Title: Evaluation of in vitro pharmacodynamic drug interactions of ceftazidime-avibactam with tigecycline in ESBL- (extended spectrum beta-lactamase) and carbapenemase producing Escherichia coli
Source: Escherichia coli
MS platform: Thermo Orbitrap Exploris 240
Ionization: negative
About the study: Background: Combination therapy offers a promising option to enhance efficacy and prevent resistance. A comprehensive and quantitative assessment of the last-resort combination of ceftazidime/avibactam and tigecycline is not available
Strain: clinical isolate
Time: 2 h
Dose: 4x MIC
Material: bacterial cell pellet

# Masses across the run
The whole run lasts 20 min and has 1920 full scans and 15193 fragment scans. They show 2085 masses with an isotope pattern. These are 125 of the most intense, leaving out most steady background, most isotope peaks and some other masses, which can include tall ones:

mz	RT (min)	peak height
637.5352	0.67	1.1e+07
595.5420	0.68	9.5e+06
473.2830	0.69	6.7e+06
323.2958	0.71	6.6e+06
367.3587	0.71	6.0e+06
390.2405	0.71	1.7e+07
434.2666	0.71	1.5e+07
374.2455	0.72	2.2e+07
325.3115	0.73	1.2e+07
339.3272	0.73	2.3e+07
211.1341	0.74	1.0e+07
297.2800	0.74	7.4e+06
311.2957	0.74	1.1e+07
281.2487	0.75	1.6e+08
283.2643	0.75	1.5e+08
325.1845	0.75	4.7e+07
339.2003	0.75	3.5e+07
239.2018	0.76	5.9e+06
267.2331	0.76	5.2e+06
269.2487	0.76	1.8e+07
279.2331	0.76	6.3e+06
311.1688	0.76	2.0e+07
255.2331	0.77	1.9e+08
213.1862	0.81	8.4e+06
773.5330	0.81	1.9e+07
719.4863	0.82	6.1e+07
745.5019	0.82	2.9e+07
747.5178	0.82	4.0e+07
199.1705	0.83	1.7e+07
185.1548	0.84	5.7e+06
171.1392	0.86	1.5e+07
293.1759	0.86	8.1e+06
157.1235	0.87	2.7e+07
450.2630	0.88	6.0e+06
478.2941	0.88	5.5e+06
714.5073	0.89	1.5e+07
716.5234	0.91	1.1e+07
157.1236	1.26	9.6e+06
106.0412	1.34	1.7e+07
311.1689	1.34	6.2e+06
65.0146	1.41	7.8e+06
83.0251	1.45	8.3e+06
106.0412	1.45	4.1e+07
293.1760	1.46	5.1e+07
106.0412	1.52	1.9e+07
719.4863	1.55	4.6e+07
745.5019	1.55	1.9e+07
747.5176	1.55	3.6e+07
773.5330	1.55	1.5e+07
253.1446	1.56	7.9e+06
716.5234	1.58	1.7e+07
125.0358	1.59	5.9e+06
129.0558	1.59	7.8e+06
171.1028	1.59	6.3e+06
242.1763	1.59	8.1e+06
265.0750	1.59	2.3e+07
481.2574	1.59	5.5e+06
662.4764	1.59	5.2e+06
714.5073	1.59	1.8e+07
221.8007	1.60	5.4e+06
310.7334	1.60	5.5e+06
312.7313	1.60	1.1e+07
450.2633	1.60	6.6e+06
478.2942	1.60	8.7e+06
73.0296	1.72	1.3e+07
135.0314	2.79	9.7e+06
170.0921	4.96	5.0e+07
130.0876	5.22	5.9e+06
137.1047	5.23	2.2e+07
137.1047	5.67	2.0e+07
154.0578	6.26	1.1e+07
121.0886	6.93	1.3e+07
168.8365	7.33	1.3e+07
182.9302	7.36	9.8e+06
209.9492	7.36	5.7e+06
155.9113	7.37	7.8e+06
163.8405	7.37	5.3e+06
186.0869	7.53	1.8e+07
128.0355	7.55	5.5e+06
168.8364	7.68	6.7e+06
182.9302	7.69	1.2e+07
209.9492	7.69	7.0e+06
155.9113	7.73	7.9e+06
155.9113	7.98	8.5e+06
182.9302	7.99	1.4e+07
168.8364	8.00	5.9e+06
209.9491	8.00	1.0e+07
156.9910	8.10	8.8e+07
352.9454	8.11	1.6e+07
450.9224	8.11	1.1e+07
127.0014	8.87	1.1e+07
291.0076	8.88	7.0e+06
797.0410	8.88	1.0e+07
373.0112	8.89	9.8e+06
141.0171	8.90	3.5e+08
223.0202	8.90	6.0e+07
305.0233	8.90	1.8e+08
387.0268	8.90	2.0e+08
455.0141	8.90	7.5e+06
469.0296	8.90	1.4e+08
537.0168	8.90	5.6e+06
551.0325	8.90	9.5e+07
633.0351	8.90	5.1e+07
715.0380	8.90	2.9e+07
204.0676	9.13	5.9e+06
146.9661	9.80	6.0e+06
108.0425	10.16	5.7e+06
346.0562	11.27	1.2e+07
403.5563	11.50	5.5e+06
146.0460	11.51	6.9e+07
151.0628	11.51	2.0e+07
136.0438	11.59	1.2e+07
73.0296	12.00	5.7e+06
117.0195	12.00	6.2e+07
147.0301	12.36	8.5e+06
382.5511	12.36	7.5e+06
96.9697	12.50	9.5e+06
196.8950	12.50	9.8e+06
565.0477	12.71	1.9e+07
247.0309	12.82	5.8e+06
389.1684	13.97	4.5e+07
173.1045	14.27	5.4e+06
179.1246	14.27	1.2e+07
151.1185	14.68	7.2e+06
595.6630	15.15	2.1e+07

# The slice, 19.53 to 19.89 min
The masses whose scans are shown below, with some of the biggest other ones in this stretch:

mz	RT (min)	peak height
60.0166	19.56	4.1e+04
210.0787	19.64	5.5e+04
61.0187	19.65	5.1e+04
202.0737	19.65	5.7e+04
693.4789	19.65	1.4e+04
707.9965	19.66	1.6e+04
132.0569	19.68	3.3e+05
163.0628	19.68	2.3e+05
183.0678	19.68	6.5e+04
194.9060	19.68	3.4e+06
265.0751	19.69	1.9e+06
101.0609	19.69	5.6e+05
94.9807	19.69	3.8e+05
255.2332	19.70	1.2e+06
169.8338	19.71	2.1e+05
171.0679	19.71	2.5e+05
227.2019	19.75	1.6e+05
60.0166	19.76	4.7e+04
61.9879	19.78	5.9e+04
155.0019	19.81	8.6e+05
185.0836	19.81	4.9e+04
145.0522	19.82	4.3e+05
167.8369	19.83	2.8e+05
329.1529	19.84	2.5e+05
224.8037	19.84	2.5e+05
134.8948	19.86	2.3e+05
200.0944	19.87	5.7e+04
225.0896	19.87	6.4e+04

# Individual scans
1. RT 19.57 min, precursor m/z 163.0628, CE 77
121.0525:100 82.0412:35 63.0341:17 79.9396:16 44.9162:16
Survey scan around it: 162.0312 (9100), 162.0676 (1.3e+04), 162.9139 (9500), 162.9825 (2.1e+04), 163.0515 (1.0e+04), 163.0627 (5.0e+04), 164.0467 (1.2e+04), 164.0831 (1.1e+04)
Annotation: Likely formula C7H8N4O ([M-H]-, ion C7H7N4O-).
Fragment ions:
- 82.0412: C3H4N3- (loss of C4H3NO)
- 121.0525: C5H5N4- (loss of C2H2O)

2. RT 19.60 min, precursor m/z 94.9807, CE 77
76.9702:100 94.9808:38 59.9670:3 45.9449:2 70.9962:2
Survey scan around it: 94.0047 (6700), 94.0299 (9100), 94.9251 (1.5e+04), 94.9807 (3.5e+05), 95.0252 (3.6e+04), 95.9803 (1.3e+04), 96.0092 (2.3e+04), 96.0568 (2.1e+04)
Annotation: The ion is CH3O3S-. This scan alone may not settle the call.
Fragment ions:
- 76.9702: CHO2S- (loss of H2O)
- 94.9808: CH3O3S- precursor

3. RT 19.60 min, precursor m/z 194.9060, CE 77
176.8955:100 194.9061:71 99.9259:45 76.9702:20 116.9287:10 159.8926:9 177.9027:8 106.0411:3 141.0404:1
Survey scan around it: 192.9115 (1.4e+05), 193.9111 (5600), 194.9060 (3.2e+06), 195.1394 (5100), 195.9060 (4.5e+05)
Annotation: Likely inorganic or metal-containing ion.

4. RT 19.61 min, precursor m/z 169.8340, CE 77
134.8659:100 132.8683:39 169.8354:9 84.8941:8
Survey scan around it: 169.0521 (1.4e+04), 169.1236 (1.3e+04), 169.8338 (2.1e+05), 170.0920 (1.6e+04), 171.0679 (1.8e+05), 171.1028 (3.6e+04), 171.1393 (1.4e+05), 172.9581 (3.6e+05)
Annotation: Likely inorganic or metal-containing ion. This scan alone may not settle the call.

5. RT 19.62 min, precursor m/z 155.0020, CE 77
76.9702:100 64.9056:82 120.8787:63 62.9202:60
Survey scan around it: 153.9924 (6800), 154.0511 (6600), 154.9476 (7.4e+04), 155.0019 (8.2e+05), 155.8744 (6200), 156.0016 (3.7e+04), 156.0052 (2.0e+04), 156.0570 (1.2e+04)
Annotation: Tentative composition C3H7O5S-.

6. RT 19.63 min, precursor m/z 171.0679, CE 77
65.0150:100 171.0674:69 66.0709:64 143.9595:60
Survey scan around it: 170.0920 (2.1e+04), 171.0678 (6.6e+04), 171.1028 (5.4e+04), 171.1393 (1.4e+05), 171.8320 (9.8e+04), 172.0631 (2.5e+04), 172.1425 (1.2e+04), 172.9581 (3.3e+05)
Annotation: Likely formula C9H8N4 ([M-H]-, ion C9H7N4-). The spectrum may be mixed.

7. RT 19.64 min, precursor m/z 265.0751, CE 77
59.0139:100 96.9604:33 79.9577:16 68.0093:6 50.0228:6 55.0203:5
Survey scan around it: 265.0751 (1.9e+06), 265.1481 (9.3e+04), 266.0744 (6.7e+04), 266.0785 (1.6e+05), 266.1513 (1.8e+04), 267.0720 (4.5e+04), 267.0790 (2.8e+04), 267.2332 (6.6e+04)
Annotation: Likely formula C10H18O6S ([M-H]-, ion C10H17O6S-). This scan alone may not settle the call.
Fragment ions:
- 59.0139: C2H3O2-
- 96.9604: HO4S- (loss of C10H16O2)

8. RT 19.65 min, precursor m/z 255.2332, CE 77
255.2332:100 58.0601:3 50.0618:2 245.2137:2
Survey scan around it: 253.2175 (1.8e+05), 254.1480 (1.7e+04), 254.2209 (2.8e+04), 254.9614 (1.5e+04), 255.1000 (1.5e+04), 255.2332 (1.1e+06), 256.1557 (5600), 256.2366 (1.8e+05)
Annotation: The ion is C16H31O2-.

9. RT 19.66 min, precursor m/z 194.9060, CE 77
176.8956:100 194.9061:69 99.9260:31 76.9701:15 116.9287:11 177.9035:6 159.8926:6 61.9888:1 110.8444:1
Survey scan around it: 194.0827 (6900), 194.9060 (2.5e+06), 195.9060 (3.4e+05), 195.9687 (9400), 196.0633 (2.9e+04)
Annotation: Likely inorganic or metal-containing ion.

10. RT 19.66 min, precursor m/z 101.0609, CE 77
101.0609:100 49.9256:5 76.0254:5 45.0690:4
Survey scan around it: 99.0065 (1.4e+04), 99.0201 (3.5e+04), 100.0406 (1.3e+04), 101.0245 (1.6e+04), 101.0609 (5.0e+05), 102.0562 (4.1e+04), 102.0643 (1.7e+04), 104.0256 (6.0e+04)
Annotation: The ion is C5H9O2-.

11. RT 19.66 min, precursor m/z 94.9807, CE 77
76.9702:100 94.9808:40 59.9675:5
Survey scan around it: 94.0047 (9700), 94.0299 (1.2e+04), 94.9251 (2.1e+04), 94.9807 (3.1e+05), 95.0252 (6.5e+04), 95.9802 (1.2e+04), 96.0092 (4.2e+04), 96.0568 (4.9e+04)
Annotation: The ion is CH3O3S-. This scan alone may not settle the call.
Fragment ions:
- 76.9702: CHO2S- (loss of H2O)
- 94.9808: CH3O3S- precursor
Chance of each structure for CH4O3S [M-H]-:
- Methanesulfonic acid, CS(=O)(=O)O (0.15)
- C=S(=O)(O)O (0.03)
- other (0.82)

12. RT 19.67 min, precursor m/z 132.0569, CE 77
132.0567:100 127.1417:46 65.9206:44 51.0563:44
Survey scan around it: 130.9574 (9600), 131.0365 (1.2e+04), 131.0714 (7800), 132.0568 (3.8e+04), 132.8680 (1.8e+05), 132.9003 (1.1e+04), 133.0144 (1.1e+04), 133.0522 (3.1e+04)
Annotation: Tentative composition C7H6N3-. Much of the strong signal is not assigned to this ion.

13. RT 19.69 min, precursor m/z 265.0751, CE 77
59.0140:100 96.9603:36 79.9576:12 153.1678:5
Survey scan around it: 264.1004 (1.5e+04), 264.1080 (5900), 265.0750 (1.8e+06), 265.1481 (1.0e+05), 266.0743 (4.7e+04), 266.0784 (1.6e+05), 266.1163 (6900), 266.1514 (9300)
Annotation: Likely formula C10H18O6S ([M-H]-, ion C10H17O6S-). This scan alone may not settle the call.
Fragment ions:
- 59.0140: C2H3O2-
- 96.9603: HO4S- (loss of C10H16O2)

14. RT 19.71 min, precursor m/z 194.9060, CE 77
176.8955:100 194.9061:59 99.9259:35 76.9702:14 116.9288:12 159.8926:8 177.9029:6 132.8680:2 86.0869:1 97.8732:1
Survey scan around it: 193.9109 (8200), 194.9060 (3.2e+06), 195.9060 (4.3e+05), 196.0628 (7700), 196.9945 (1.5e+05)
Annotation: Likely inorganic or metal-containing ion.

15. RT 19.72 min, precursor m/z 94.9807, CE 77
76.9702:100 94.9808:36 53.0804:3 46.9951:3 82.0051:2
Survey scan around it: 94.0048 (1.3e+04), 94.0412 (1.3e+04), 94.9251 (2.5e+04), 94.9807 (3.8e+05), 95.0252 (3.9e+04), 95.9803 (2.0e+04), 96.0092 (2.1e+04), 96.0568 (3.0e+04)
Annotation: The ion is CH3O3S-. This scan alone may not settle the call.
Fragment ions:
- 76.9702: CHO2S- (loss of H2O)
- 94.9808: CH3O3S- precursor
Chance of each structure for CH4O3S [M-H]-:
- C=S(=O)(O)O (0.05)
- Methanesulfonic acid, CS(=O)(=O)O (0.05)
- other (0.90)

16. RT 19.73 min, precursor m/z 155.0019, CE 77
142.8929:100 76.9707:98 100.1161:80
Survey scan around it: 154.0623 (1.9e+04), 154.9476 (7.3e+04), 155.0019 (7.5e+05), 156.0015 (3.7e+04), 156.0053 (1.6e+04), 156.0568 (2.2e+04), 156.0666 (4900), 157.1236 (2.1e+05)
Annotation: Tentative composition C3H7O5S-. This scan alone may not settle the call.

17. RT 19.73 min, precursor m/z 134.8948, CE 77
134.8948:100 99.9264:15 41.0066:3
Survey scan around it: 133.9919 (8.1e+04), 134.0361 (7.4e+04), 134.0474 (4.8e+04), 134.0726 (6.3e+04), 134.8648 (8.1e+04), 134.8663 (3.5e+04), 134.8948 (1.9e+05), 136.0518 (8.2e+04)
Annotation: Likely inorganic or metal-containing ion. This scan alone may not settle the call. The spectrum may be mixed.

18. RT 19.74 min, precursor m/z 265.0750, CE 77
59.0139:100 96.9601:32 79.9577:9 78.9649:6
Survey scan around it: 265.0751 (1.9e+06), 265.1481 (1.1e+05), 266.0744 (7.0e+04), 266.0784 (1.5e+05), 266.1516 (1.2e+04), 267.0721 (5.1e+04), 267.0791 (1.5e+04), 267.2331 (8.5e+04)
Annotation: The ion is C10H17O6S-. This scan alone may not settle the call.
Fragment ions:
- 59.0139: C2H3O2-
- 96.9601: HO4S- (loss of C10H16O2)

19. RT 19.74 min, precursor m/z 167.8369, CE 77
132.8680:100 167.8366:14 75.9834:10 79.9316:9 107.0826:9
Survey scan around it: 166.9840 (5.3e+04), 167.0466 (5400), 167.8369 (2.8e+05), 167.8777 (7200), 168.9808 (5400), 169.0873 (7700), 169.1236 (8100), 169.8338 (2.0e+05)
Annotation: Likely inorganic or metal-containing ion.

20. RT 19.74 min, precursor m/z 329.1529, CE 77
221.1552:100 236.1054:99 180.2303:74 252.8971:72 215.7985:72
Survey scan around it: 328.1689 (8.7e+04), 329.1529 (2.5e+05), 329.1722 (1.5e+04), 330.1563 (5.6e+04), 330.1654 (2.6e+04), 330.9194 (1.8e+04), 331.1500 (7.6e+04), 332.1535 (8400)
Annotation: Tentative composition C17H26ClO4-. Much of the strong signal is not assigned to this ion.

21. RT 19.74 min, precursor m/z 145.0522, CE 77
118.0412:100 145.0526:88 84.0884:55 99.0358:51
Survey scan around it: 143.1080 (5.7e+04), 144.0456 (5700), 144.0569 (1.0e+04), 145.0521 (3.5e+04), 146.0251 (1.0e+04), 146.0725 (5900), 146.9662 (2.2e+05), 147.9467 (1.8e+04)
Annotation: The ion is C7H5N4-.

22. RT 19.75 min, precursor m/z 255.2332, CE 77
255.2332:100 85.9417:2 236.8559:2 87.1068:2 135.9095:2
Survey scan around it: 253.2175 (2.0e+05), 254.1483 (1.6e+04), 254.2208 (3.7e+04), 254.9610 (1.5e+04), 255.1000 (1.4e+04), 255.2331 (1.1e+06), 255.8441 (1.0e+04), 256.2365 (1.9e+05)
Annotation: The ion is C16H31O2-.

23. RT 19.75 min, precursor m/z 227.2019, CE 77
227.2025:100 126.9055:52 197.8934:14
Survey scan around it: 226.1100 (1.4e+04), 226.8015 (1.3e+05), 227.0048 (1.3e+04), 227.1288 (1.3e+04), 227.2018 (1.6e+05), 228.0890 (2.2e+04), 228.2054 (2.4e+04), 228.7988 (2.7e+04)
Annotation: The ion is C14H27O2-. This scan alone may not settle the call. The spectrum may be mixed.

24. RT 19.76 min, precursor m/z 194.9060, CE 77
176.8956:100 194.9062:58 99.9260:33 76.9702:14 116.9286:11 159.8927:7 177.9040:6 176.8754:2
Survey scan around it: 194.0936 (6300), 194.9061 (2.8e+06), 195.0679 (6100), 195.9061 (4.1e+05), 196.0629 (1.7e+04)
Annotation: Likely inorganic or metal-containing ion.

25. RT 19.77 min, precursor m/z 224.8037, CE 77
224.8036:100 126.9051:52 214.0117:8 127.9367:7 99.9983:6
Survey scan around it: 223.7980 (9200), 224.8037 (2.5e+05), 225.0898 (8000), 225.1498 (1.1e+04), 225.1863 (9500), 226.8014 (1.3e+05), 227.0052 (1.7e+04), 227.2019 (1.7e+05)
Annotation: Likely inorganic or metal-containing ion.

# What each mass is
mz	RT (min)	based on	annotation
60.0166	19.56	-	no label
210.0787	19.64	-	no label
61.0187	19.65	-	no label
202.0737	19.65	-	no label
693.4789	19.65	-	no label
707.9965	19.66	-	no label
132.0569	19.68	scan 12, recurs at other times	tentatively C7H6N3- (the spectrum may be mixed) (perhaps background, or a peak's tail)
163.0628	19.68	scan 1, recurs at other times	probably C7H8N4O [M-H]- (perhaps background, or a peak's tail)
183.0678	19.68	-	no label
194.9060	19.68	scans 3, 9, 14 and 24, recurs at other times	probably an inorganic or metal-containing ion (perhaps background, or a peak's tail)
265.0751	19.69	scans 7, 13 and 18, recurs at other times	probably C10H18O6S [M-H]- (perhaps background, or a peak's tail)
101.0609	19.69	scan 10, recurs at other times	probably C5H9O2- (perhaps background, or a peak's tail)
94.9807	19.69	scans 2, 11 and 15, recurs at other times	probably CH3O3S- (perhaps background, or a peak's tail)
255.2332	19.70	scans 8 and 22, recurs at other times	probably C16H31O2- (perhaps background, or a peak's tail)
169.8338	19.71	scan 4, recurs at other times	probably an inorganic or metal-containing ion (perhaps background, or a peak's tail)
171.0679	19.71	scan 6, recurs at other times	probably C9H8N4 [M-H]- (the spectrum may be mixed) (perhaps background, or a peak's tail)
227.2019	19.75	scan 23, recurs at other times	probably C14H27O2- (the spectrum may be mixed) (perhaps background, or a peak's tail)
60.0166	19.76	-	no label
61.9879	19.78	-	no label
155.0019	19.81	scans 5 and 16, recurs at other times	tentatively C3H7O5S- (perhaps background, or a peak's tail)
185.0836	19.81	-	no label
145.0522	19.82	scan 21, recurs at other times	probably C7H5N4- (perhaps background, or a peak's tail)
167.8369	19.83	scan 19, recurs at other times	probably an inorganic or metal-containing ion (perhaps background, or a peak's tail)
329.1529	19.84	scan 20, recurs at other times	tentatively C17H26ClO4- (the spectrum may be mixed) (perhaps background, or a peak's tail)
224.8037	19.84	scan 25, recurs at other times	probably an inorganic or metal-containing ion (perhaps background, or a peak's tail)
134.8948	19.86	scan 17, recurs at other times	probably an inorganic or metal-containing ion (perhaps background, or a peak's tail)
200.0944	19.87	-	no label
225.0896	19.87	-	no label